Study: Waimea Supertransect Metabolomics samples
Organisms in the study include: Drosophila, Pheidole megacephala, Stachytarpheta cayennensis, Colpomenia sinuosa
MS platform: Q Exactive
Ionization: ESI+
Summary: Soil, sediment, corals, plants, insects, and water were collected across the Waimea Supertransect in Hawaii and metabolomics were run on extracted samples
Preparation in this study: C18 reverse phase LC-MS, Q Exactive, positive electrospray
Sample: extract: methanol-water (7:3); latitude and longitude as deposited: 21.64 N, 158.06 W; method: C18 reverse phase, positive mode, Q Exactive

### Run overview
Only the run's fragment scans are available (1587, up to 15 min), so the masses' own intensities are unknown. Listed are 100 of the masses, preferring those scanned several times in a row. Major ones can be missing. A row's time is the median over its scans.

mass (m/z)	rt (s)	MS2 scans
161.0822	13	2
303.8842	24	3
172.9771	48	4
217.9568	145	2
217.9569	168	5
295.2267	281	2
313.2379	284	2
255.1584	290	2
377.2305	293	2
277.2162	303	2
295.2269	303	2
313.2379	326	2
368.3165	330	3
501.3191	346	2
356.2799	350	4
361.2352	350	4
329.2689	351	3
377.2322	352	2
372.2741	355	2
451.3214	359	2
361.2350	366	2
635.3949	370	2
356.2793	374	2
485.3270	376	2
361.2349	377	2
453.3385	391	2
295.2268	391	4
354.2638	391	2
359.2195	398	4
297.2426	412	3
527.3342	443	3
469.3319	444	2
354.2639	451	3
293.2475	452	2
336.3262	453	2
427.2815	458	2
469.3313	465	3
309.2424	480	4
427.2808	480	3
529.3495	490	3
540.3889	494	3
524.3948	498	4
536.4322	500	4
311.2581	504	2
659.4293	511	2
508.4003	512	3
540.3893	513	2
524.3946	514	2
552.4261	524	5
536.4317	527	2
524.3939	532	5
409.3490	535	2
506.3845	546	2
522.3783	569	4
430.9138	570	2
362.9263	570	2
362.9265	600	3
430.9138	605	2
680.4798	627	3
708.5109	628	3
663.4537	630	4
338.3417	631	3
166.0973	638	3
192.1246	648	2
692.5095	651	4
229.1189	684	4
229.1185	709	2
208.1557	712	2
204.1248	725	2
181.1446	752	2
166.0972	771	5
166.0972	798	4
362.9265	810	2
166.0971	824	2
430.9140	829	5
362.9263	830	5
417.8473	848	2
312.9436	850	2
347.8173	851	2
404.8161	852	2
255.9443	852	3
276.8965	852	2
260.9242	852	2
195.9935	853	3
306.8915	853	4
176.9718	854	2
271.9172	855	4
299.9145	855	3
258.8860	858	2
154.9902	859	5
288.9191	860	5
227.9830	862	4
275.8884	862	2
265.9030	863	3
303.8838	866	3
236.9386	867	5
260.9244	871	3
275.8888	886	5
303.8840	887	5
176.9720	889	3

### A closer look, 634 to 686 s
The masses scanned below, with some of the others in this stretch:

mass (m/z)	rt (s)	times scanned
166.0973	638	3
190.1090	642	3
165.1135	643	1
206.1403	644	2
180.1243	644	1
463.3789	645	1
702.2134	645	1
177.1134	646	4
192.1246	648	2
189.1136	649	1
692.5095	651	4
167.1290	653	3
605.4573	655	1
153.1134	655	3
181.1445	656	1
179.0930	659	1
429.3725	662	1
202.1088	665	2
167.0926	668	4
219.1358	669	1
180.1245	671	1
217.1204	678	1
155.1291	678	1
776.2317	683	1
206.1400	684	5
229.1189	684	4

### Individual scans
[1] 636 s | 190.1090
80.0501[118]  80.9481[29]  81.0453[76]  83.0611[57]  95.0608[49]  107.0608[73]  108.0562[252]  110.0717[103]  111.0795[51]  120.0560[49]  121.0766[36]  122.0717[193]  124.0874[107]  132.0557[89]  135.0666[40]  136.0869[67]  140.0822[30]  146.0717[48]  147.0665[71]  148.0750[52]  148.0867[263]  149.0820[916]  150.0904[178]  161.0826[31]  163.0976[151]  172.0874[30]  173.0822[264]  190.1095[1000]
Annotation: Ion formula C9H12N5+; adduct and structure open.
Peaks: 190.1095: C9H12N5+ precursor; 173.0822: C9H9N4+ loss of NH3; 163.0976: C8H11N4+ loss of HCN; 150.0904: C7H10N4+•; 149.0820: C7H9N4+ loss of C2H3N; 148.0867: C8H10N3+ loss of CH2N2; 147.0665: C7H7N4+ loss of C2H5N; 146.0717: C8H8N3+ loss of CH4N2; 136.0869: C7H10N3+ loss of C2H2N2; 135.0666: C6H7N4+ loss of C3H5N; 132.0557: C7H6N3+ loss of C2H6N2; 124.0874: C6H10N3+ loss of C3H2N2; 122.0717: C6H8N3+ loss of C3H4N2; 120.0560: C6H6N3+ loss of C3H6N2; 110.0717: C5H8N3+ loss of C4H4N2; 108.0562: C5H6N3+ loss of C4H6N2; 107.0608: C6H7N2+ loss of C3H5N3; 95.0608: C5H7N2+ loss of C4H5N3; 83.0611: C4H7N2+; 81.0453: C4H5N2+; 80.0501: C5H6N+

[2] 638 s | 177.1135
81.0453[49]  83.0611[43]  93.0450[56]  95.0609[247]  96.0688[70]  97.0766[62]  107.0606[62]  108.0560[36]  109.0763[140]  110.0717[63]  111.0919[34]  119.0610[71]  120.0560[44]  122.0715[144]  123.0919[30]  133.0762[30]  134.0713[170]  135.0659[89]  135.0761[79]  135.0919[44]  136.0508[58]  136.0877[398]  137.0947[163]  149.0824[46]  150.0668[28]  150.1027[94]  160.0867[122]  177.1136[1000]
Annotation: Ion formula C9H13N4+; adduct and structure open.
Peaks: 177.1136: C9H13N4+ precursor; 160.0867: C9H10N3+ loss of NH3; 150.1027: C8H12N3+ loss of HCN; 149.0824: C7H9N4+ loss of C2H4; 137.0947: C7H11N3+•; 136.0877: C7H10N3+ loss of C2H3N; 135.0919: C8H11N2+ loss of CH2N2; 135.0659: C6H7N4+ loss of C3H6; 134.0713: C7H8N3+ loss of C2H5N; 133.0762: C8H9N2+ loss of CH4N2; 123.0919: C7H11N2+ loss of C2H2N2; 122.0715: C6H8N3+ loss of C3H5N; 120.0560: C6H6N3+ loss of C3H7N; 119.0610: C7H7N2+ loss of C2H6N2; 111.0919: C6H11N2+ loss of C3H2N2; 110.0717: C5H8N3+ loss of C4H5N; 109.0763: C6H9N2+ loss of C3H4N2; 108.0560: C5H6N3+ loss of C4H7N; 107.0606: C6H7N2+ loss of C3H6N2; 97.0766: C5H9N2+ loss of C4H4N2; 95.0609: C5H7N2+ loss of C4H6N2; 93.0450: C5H5N2+ loss of C4H8N2; 83.0611: C4H7N2+ loss of C5H6N2; 81.0453: C4H5N2+ loss of C5H8N2

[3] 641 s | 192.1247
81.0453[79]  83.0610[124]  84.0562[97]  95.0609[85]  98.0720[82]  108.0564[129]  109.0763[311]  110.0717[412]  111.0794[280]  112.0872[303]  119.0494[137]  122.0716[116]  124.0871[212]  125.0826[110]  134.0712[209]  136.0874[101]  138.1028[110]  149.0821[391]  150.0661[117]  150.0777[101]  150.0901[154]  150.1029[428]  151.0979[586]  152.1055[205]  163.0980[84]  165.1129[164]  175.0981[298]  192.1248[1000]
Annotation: Ion formula C9H14N5+; adduct and structure open.
Peaks: 192.1248: C9H14N5+ precursor; 175.0981: C9H11N4+ loss of NH3; 165.1129: C8H13N4+ loss of HCN; 163.0980: C8H11N4+ loss of CH3N; 152.1055: C7H12N4+•; 151.0979: C7H11N4+ loss of C2H3N; 150.1029: C8H12N3+ loss of CH2N2; 150.0901: C7H10N4+•; 150.0777: C6H8N5+ loss of C3H6; 149.0821: C7H9N4+ loss of C2H5N; 138.1028: C7H12N3+ loss of C2H2N2; 136.0874: C7H10N3+ loss of C2H4N2; 134.0712: C7H8N3+ loss of C2H6N2; 125.0826: C5H9N4+ loss of C4H5N; 124.0871: C6H10N3+ loss of C3H4N2; 122.0716: C6H8N3+ loss of C3H6N2; 112.0872: C5H10N3+ loss of C4H4N2; 110.0717: C5H8N3+ loss of C4H6N2; 109.0763: C6H9N2+ loss of C3H5N3; 108.0564: C5H6N3+ loss of C4H8N2; 98.0720: C4H8N3+ loss of C5H6N2; 95.0609: C5H7N2+ loss of C4H7N3; 84.0562: C3H6N3+; 83.0610: C4H7N2+; 81.0453: C4H5N2+

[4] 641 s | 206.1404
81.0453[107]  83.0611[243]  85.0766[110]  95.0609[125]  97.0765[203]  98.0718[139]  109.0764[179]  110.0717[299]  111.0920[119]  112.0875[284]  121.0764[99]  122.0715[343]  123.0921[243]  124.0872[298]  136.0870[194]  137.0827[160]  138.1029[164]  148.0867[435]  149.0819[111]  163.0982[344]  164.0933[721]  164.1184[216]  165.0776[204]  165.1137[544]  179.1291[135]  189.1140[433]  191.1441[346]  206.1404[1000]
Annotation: Ion formula C10H16N5+; adduct and structure open.
Peaks: 206.1404: C10H16N5+ precursor; 189.1140: C10H13N4+ loss of NH3; 179.1291: C9H15N4+ loss of HCN; 165.1137: C8H13N4+ loss of C2H3N; 164.1184: C9H14N3+ loss of CH2N2; 164.0933: C7H10N5+ loss of C3H6; 163.0982: C8H11N4+ loss of C2H5N; 149.0819: C7H9N4+ loss of C3H7N; 148.0867: C8H10N3+ loss of C2H6N2; 138.1029: C7H12N3+ loss of C3H4N2; 137.0827: C6H9N4+ loss of C4H7N; 136.0870: C7H10N3+ loss of C3H6N2; 124.0872: C6H10N3+ loss of C4H6N2; 123.0921: C7H11N2+ loss of C3H5N3; 122.0715: C6H8N3+ loss of C4H8N2; 121.0764: C7H9N2+ loss of C3H7N3; 112.0875: C5H10N3+ loss of C5H6N2; 111.0920: C6H11N2+ loss of C4H5N3; 110.0717: C5H8N3+ loss of C5H8N2; 109.0764: C6H9N2+ loss of C4H7N3; 98.0718: C4H8N3+; 97.0765: C5H9N2+; 95.0609: C5H7N2+; 85.0766: C4H9N2+; 83.0611: C4H7N2+; 81.0453: C4H5N2+

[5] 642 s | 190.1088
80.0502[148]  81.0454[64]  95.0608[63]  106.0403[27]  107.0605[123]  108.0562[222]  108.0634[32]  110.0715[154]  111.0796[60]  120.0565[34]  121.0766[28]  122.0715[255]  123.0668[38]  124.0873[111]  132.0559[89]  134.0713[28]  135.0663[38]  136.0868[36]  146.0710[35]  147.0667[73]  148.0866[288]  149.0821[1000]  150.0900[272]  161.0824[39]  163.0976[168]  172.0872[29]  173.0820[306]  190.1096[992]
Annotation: Ion formula C9H12N5+; adduct and structure open.
Peaks: 190.1096: C9H12N5+ precursor; 173.0820: C9H9N4+ loss of NH3; 163.0976: C8H11N4+ loss of HCN; 150.0900: C7H10N4+•; 149.0821: C7H9N4+ loss of C2H3N; 148.0866: C8H10N3+ loss of CH2N2; 147.0667: C7H7N4+ loss of C2H5N; 132.0559: C7H6N3+ loss of C2H6N2; 124.0873: C6H10N3+ loss of C3H2N2; 122.0715: C6H8N3+ loss of C3H4N2; 110.0715: C5H8N3+ loss of C4H4N2; 108.0562: C5H6N3+ loss of C4H6N2; 107.0605: C6H7N2+ loss of C3H5N3; 95.0608: C5H7N2+ loss of C4H5N3; 81.0454: C4H5N2+; 80.0502: C5H6N+

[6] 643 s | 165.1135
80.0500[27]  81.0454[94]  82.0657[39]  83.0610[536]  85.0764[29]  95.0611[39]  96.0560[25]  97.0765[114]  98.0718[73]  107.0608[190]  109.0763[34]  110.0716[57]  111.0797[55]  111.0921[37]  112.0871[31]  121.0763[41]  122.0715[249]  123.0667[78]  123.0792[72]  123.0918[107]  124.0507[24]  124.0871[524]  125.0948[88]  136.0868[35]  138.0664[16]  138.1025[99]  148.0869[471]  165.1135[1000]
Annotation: Ion formula C8H13N4+; adduct and structure open.
Peaks: 165.1135: C8H13N4+ precursor; 148.0869: C8H10N3+ loss of NH3; 138.1025: C7H12N3+ loss of HCN; 136.0868: C7H10N3+ loss of CH3N; 124.0871: C6H10N3+ loss of C2H3N; 123.0918: C7H11N2+ loss of CH2N2; 123.0792: C6H9N3+•; 123.0667: C5H7N4+ loss of C3H6; 122.0715: C6H8N3+ loss of C2H5N; 121.0763: C7H9N2+ loss of CH4N2; 112.0871: C5H10N3+ loss of C3H3N; 111.0921: C6H11N2+ loss of C2H2N2; 110.0716: C5H8N3+ loss of C3H5N; 109.0763: C6H9N2+ loss of C2H4N2; 107.0608: C6H7N2+ loss of C2H6N2; 98.0718: C4H8N3+ loss of C4H5N; 97.0765: C5H9N2+ loss of C3H4N2; 96.0560: C4H6N3+ loss of C4H7N; 95.0611: C5H7N2+ loss of C3H6N2; 85.0764: C4H9N2+ loss of C4H4N2; 83.0610: C4H7N2+ loss of C4H6N2; 82.0657: C5H8N+ loss of C3H5N3; 81.0454: C4H5N2+ loss of C4H8N2; 80.0500: C5H6N+ loss of C3H7N3

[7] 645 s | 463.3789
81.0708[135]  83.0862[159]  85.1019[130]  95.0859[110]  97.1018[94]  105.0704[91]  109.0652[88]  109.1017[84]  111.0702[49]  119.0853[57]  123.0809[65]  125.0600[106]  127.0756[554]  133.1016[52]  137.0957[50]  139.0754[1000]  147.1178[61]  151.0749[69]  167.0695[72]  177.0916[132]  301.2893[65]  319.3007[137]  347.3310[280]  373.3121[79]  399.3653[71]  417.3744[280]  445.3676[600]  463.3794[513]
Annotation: Ion formula C29H51O4+; adduct and structure open.
Peaks: 463.3794: C29H51O4+ precursor; 445.3676: C29H49O3+ loss of H2O; 417.3744: C28H49O2+ loss of CH2O2; 373.3121: C25H41O2+ loss of C4H10O2; 347.3310: C24H43O+; 319.3007: C22H39O+; 301.2893: C22H37+; 177.0916: C11H13O2+; 151.0749: C9H11O2+; 147.1178: C11H15+; 139.0754: C8H11O2+; 137.0957: C9H13O+; 133.1016: C10H13+; 127.0756: C7H11O2+; 125.0600: C7H9O2+; 123.0809: C8H11O+; 119.0853: C9H11+; 109.1017: C8H13+; 109.0652: C7H9O+; 105.0704: C8H9+; 97.1018: C7H13+; 95.0859: C7H11+; 85.1019: C6H13+; 83.0862: C6H11+; 81.0708: C6H9+

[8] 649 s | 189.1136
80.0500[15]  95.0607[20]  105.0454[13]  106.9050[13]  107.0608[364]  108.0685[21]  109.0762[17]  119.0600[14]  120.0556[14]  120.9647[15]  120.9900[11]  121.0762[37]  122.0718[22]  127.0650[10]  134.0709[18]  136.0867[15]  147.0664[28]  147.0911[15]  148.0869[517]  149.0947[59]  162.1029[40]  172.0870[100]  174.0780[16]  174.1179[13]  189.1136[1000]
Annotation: Ion formula C10H13N4+; adduct and structure open.
Peaks: 189.1136: C10H13N4+ precursor; 172.0870: C10H10N3+ loss of NH3; 162.1029: C9H12N3+ loss of HCN; 149.0947: C8H11N3+•; 148.0869: C8H10N3+ loss of C2H3N; 147.0664: C7H7N4+ loss of C3H6; 122.0718: C6H8N3+ loss of C4H5N; 121.0762: C7H9N2+ loss of C3H4N2; 107.0608: C6H7N2+ loss of C4H6N2

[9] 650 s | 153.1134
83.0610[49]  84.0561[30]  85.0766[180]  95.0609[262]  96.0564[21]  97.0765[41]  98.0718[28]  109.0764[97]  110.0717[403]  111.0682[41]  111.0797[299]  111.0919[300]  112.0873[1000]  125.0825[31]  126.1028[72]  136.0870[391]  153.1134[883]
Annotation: Ion formula C7H13N4+; adduct and structure open.
Peaks: 153.1134: C7H13N4+ precursor; 136.0870: C7H10N3+ loss of NH3; 126.1028: C6H12N3+ loss of HCN; 112.0873: C5H10N3+ loss of C2H3N; 111.0919: C6H11N2+ loss of CH2N2; 110.0717: C5H8N3+ loss of C2H5N; 109.0764: C6H9N2+ loss of CH4N2; 97.0765: C5H9N2+ loss of C2H4N2; 95.0609: C5H7N2+ loss of C2H6N2; 85.0766: C4H9N2+ loss of C3H4N2; 83.0610: C4H7N2+ loss of C3H6N2

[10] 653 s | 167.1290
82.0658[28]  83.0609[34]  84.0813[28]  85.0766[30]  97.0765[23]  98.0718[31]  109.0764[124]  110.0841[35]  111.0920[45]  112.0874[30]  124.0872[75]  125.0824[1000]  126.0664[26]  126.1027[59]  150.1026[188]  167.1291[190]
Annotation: Likely formula C8H14N4 ([M+H]+, ion C8H15N4+).
Peaks: 167.1291: C8H15N4+ precursor; 150.1026: C8H12N3+ loss of NH3; 126.1027: C6H12N3+ loss of C2H3N; 125.0824: C5H9N4+ loss of C3H6; 124.0872: C6H10N3+ loss of C2H5N; 111.0920: C6H11N2+ loss of C2H4N2; 109.0764: C6H9N2+ loss of C2H6N2

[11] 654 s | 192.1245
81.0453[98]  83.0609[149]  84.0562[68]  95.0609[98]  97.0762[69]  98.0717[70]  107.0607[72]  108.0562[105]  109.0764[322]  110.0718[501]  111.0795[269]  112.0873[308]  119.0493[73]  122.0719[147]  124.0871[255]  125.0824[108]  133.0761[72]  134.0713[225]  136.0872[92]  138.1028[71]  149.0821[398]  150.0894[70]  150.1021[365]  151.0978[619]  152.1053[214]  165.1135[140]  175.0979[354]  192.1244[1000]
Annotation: Ion formula C9H14N5+; adduct and structure open.
Peaks: 192.1244: C9H14N5+ precursor; 175.0979: C9H11N4+ loss of NH3; 165.1135: C8H13N4+ loss of HCN; 152.1053: C7H12N4+•; 151.0978: C7H11N4+ loss of C2H3N; 150.1021: C8H12N3+ loss of CH2N2; 150.0894: C7H10N4+•; 149.0821: C7H9N4+ loss of C2H5N; 138.1028: C7H12N3+ loss of C2H2N2; 136.0872: C7H10N3+ loss of C2H4N2; 134.0713: C7H8N3+ loss of C2H6N2; 133.0761: C8H9N2+ loss of CH5N3; 125.0824: C5H9N4+ loss of C4H5N; 124.0871: C6H10N3+ loss of C3H4N2; 122.0719: C6H8N3+ loss of C3H6N2; 112.0873: C5H10N3+ loss of C4H4N2; 110.0718: C5H8N3+ loss of C4H6N2; 109.0764: C6H9N2+ loss of C3H5N3; 108.0562: C5H6N3+ loss of C4H8N2; 107.0607: C6H7N2+ loss of C3H7N3; 98.0717: C4H8N3+ loss of C5H6N2; 97.0762: C5H9N2+ loss of C4H5N3; 95.0609: C5H7N2+ loss of C4H7N3; 84.0562: C3H6N3+; 83.0609: C4H7N2+; 81.0453: C4H5N2+

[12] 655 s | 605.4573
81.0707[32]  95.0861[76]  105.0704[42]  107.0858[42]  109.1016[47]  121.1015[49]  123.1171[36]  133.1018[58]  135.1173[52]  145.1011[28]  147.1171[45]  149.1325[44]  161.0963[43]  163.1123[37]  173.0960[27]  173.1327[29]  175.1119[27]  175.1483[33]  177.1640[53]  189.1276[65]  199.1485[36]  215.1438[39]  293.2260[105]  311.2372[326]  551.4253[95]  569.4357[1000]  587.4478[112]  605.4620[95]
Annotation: Ion formula C40H61O4+; adduct and structure open.
Peaks: 605.4620: C40H61O4+ precursor; 587.4478: C40H59O3+ loss of H2O; 569.4357: C40H57O2+ loss of 2 H2O; 551.4253: C40H55O+ loss of 3 H2O; 311.2372: C22H31O+; 293.2260: C22H29+; 189.1276: C13H17O+; 177.1640: C13H21+; 161.0963: C11H13O+; 149.1325: C11H17+; 147.1171: C11H15+; 135.1173: C10H15+; 133.1018: C10H13+; 121.1015: C9H13+; 109.1016: C8H13+; 107.0858: C8H11+; 105.0704: C8H9+; 95.0861: C7H11+

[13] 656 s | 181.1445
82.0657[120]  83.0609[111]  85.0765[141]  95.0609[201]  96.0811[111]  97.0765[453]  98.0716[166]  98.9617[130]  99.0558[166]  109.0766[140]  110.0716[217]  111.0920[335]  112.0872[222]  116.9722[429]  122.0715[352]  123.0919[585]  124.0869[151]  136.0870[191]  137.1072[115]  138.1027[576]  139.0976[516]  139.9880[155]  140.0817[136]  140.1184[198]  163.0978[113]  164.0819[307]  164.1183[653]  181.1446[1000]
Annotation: Best ion formula, uncertain: C9H17N4+.
Peaks: 181.1446: C9H17N4+ precursor; 164.1183: C9H14N3+ loss of NH3; 140.1184: C7H14N3+ loss of C2H3N; 139.0976: C6H11N4+ loss of C3H6; 138.1027: C7H12N3+ loss of C2H5N; 137.1072: C8H13N2+ loss of CH4N2; 136.0870: C7H10N3+ loss of C2H7N; 124.0869: C6H10N3+ loss of C3H7N; 123.0919: C7H11N2+ loss of C2H6N2; 122.0715: C6H8N3+ loss of C3H9N; 112.0872: C5H10N3+ loss of C4H7N; 111.0920: C6H11N2+ loss of C3H6N2; 110.0716: C5H8N3+ loss of C4H9N; 109.0766: C6H9N2+ loss of C3H8N2; 98.0716: C4H8N3+ loss of C5H9N; 97.0765: C5H9N2+ loss of C4H8N2; 96.0811: C6H10N+ loss of C3H7N3; 95.0609: C5H7N2+ loss of C4H10N2; 85.0765: C4H9N2+ loss of C5H8N2; 83.0609: C4H7N2+ loss of C5H10N2; 82.0657: C5H8N+ loss of C4H9N3

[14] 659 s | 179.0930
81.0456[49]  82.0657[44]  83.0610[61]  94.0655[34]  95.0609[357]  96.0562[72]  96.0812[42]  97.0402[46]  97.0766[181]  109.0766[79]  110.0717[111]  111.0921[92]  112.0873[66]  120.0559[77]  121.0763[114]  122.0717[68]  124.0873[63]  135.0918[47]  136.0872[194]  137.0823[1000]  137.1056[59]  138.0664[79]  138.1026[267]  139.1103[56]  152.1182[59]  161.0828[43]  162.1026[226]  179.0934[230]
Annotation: Ion formula C8H11N4O+; adduct and structure open.
Peaks: 179.0934: C8H11N4O+ precursor; 161.0828: C8H9N4+ loss of H2O; 138.0664: C6H8N3O+ loss of C2H3N; 137.0823: C6H9N4+ loss of C2H2O; 136.0872: C7H10N3+ loss of HNCO; 124.0873: C6H10N3+ loss of C2HNO; 122.0717: C6H8N3+ loss of C2H3NO; 121.0763: C7H9N2+ loss of CH2N2O; 120.0559: C6H6N3+ loss of C2H5NO; 112.0873: C5H10N3+ loss of C3HNO; 111.0921: C6H11N2+ loss of C2N2O; 110.0717: C5H8N3+ loss of C3H3NO; 109.0766: C6H9N2+ loss of C2H2N2O; 97.0766: C5H9N2+ loss of C3H2N2O; 97.0402: C4H5N2O+ loss of C4H6N2; 96.0812: C6H10N+ loss of C2HN3O; 96.0562: C4H6N3+ loss of C4H5NO; 95.0609: C5H7N2+ loss of C3H4N2O; 83.0610: C4H7N2+ loss of C4H4N2O; 82.0657: C5H8N+ loss of C3H3N3O; 81.0456: C4H5N2+ loss of C4H6N2O

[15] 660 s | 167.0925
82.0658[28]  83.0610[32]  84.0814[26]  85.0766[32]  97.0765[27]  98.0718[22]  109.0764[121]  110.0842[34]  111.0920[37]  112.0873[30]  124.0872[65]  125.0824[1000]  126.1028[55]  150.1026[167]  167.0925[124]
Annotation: Likely formula C7H10N4O ([M+H]+, ion C7H11N4O+). Likely class: Organonitrogen compounds.
Structure candidates for C7H10N4O [M+H]+, most likely first: CC(=O)Nc1nc(C)nc(C)n1 (in silico) 9%; CC(=O)Nc1nnc(C)c(C)n1 (in silico) 5%; N-(4-amino-2-methylpyrimidin-5-yl)acetamide, CC(=O)Nc1cnc(C)nc1N 4%; none of these 82%
Peaks: 167.0925: C7H11N4O+ precursor; 125.0824: C5H9N4+ loss of C2H2O; 124.0872: C6H10N3+ loss of HNCO; 109.0764: C6H9N2+ loss of CH2N2O

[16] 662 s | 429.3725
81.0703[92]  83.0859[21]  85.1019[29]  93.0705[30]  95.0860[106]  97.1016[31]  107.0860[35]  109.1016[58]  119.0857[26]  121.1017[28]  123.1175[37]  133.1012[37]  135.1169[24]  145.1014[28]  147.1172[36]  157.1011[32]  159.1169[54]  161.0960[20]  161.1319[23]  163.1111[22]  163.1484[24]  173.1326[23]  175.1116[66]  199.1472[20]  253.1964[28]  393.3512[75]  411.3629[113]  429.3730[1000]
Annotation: Likely formula C29H48O2 ([M+H]+, ion C29H49O2+). Likely class: Steroids and steroid derivatives.
Structure candidates for C29H48O2 [M+H]+, most likely first: CCC(CCC(C)C1CCC2C3C(=O)C=C4CC(O)CCC4(C)C3CCC12C)C(C)C 24%; 6alpha-hydroxystigmast-4-en-3-one, CCC(CCC(C)C1CCC2C3CC(O)C4=CC(=O)CCC4(C)C3CCC12C)C(C)C 10%; CCC(CCC(C)C1CCC2C3C(C=O)=C4CC(O)CCC4(C)C3CCC12C)C(C)C 5%; none of these 61%
Peaks: 429.3730: C29H49O2+ precursor; 411.3629: C29H47O+ loss of H2O; 393.3512: C29H45+ loss of 2 H2O; 175.1116: C12H15O+; 173.1326: C13H17+; 163.1484: C12H19+; 161.1319: C12H17+; 161.0960: C11H13O+; 159.1169: C12H15+; 157.1011: C12H13+; 147.1172: C11H15+; 145.1014: C11H13+; 135.1169: C10H15+; 133.1012: C10H13+; 123.1175: C9H15+; 121.1017: C9H13+; 119.0857: C9H11+; 109.1016: C8H13+; 107.0860: C8H11+; 97.1016: C7H13+; 95.0860: C7H11+; 93.0705: C7H9+; 85.1019: C6H13+; 83.0859: C6H11+; 81.0703: C6H9+

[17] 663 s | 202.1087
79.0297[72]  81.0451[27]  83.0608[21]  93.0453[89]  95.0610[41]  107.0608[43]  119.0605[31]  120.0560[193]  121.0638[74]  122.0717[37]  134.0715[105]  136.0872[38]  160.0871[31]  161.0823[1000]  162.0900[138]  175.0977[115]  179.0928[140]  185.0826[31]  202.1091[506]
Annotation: Ion formula C10H12N5+; adduct and structure open.
Peaks: 202.1091: C10H12N5+ precursor; 175.0977: C9H11N4+ loss of HCN; 162.0900: C8H10N4+•; 161.0823: C8H9N4+ loss of C2H3N; 134.0715: C7H8N3+ loss of C3H4N2; 120.0560: C6H6N3+ loss of C4H6N2; 107.0608: C6H7N2+ loss of C4H5N3; 95.0610: C5H7N2+; 93.0453: C5H5N2+; 79.0297: C4H3N2+

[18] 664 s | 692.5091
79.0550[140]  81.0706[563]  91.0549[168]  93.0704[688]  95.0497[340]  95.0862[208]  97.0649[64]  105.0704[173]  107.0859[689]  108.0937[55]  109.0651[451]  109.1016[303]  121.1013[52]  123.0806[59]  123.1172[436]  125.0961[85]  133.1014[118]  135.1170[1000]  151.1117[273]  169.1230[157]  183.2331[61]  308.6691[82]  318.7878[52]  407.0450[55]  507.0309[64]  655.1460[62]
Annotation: Candidate ion formulas, none certain: C40H70NO8+ 0.76. The first would be C40H69NO8 as [M+H]+. Assuming C40H70NO8+: assigned product ions: 169.1230 C10H17O2+, 151.1117 C10H15O+, 135.1170 C10H15+, 133.1014 C10H13+, 125.0961 C8H13O+, 123.1172 C9H15+, 123.0806 C8H11O+, 121.1013 C9H13+, 109.1016 C8H13+, 109.0651 C7H9O+, 107.0859 C8H11+, 105.0704 C8H9+, 97.0649 C6H9O+, 95.0862 C7H11+, 95.0497 C6H7O+, 93.0704 C7H9+, 91.0549 C7H7+, 81.0706 C6H9+, 79.0550 C6H7+.

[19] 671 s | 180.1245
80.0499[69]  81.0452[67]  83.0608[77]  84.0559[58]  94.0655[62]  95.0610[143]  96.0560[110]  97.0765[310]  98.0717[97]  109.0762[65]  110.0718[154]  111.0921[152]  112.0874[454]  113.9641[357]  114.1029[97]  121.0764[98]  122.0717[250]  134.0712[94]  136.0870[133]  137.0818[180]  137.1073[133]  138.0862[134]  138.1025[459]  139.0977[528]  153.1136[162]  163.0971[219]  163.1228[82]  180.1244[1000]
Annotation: Ion formula C8H14N5+; adduct and structure open.
Peaks: 180.1244: C8H14N5+ precursor; 153.1136: C7H13N4+ loss of HCN; 139.0977: C6H11N4+ loss of C2H3N; 138.1025: C7H12N3+ loss of CH2N2; 137.0818: C6H9N4+ loss of C2H5N; 136.0870: C7H10N3+ loss of CH4N2; 134.0712: C7H8N3+ loss of CH6N2; 122.0717: C6H8N3+ loss of C2H6N2; 121.0764: C7H9N2+ loss of CH5N3; 114.1029: C5H12N3+ loss of C3H2N2; 112.0874: C5H10N3+ loss of C3H4N2; 111.0921: C6H11N2+ loss of C2H3N3; 110.0718: C5H8N3+ loss of C3H6N2; 109.0762: C6H9N2+ loss of C2H5N3; 98.0717: C4H8N3+ loss of C4H6N2; 97.0765: C5H9N2+ loss of C3H5N3; 96.0560: C4H6N3+ loss of C4H8N2; 95.0610: C5H7N2+ loss of C3H7N3; 94.0655: C6H8N+ loss of C2H6N4; 84.0559: C3H6N3+ loss of C5H8N2; 83.0608: C4H7N2+ loss of C4H7N3; 81.0452: C4H5N2+ loss of C4H9N3; 80.0499: C5H6N+

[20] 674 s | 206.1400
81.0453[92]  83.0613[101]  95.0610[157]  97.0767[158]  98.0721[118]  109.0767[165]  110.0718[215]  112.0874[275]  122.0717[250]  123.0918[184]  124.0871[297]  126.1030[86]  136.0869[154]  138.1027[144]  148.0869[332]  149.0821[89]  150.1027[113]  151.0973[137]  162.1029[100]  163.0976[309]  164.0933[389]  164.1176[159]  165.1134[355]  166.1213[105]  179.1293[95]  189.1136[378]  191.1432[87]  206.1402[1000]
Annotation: Ion formula C10H16N5+; adduct and structure open.
Peaks: 206.1402: C10H16N5+ precursor; 189.1136: C10H13N4+ loss of NH3; 179.1293: C9H15N4+ loss of HCN; 166.1213: C8H14N4+•; 165.1134: C8H13N4+ loss of C2H3N; 164.1176: C9H14N3+ loss of CH2N2; 164.0933: C7H10N5+ loss of C3H6; 163.0976: C8H11N4+ loss of C2H5N; 162.1029: C9H12N3+ loss of CH4N2; 151.0973: C7H11N4+ loss of C3H5N; 150.1027: C8H12N3+ loss of C2H4N2; 149.0821: C7H9N4+ loss of C3H7N; 148.0869: C8H10N3+ loss of C2H6N2; 138.1027: C7H12N3+ loss of C3H4N2; 136.0869: C7H10N3+ loss of C3H6N2; 126.1030: C6H12N3+ loss of C4H4N2; 124.0871: C6H10N3+ loss of C4H6N2; 123.0918: C7H11N2+ loss of C3H5N3; 122.0717: C6H8N3+ loss of C4H8N2; 112.0874: C5H10N3+ loss of C5H6N2; 110.0718: C5H8N3+ loss of C5H8N2; 109.0767: C6H9N2+ loss of C4H7N3; 98.0721: C4H8N3+; 97.0767: C5H9N2+; 95.0610: C5H7N2+; 83.0613: C4H7N2+; 81.0453: C4H5N2+

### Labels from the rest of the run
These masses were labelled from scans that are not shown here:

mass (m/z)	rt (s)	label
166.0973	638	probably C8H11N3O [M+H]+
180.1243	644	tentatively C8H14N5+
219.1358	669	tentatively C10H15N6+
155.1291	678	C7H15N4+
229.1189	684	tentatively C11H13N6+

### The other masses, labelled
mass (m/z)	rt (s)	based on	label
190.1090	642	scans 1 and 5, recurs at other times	C9H12N5+ (perhaps background, or a peak's tail)
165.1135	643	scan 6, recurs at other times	C8H13N4+ (perhaps background, or a peak's tail)
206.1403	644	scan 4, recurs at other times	C10H16N5+ (perhaps background, or a peak's tail)
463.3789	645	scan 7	C29H51O4+
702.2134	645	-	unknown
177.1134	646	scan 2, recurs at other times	C9H13N4+ (perhaps background, or a peak's tail)
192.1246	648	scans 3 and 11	C9H14N5+
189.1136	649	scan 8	C10H13N4+
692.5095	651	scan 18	unknown
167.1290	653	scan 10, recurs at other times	probably C8H14N4 [M+H]+ (perhaps background, or a peak's tail)
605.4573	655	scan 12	C40H61O4+
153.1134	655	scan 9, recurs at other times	C7H13N4+ (perhaps background, or a peak's tail)
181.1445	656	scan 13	tentatively C9H17N4+
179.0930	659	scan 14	C8H11N4O+
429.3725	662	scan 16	probably C29H48O2 [M+H]+
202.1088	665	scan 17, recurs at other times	C10H12N5+ (perhaps background, or a peak's tail)
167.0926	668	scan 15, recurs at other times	probably C7H10N4O [M+H]+ (perhaps background, or a peak's tail)
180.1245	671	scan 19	C8H14N5+
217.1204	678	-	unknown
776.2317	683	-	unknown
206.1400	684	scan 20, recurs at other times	C10H16N5+ (perhaps background, or a peak's tail)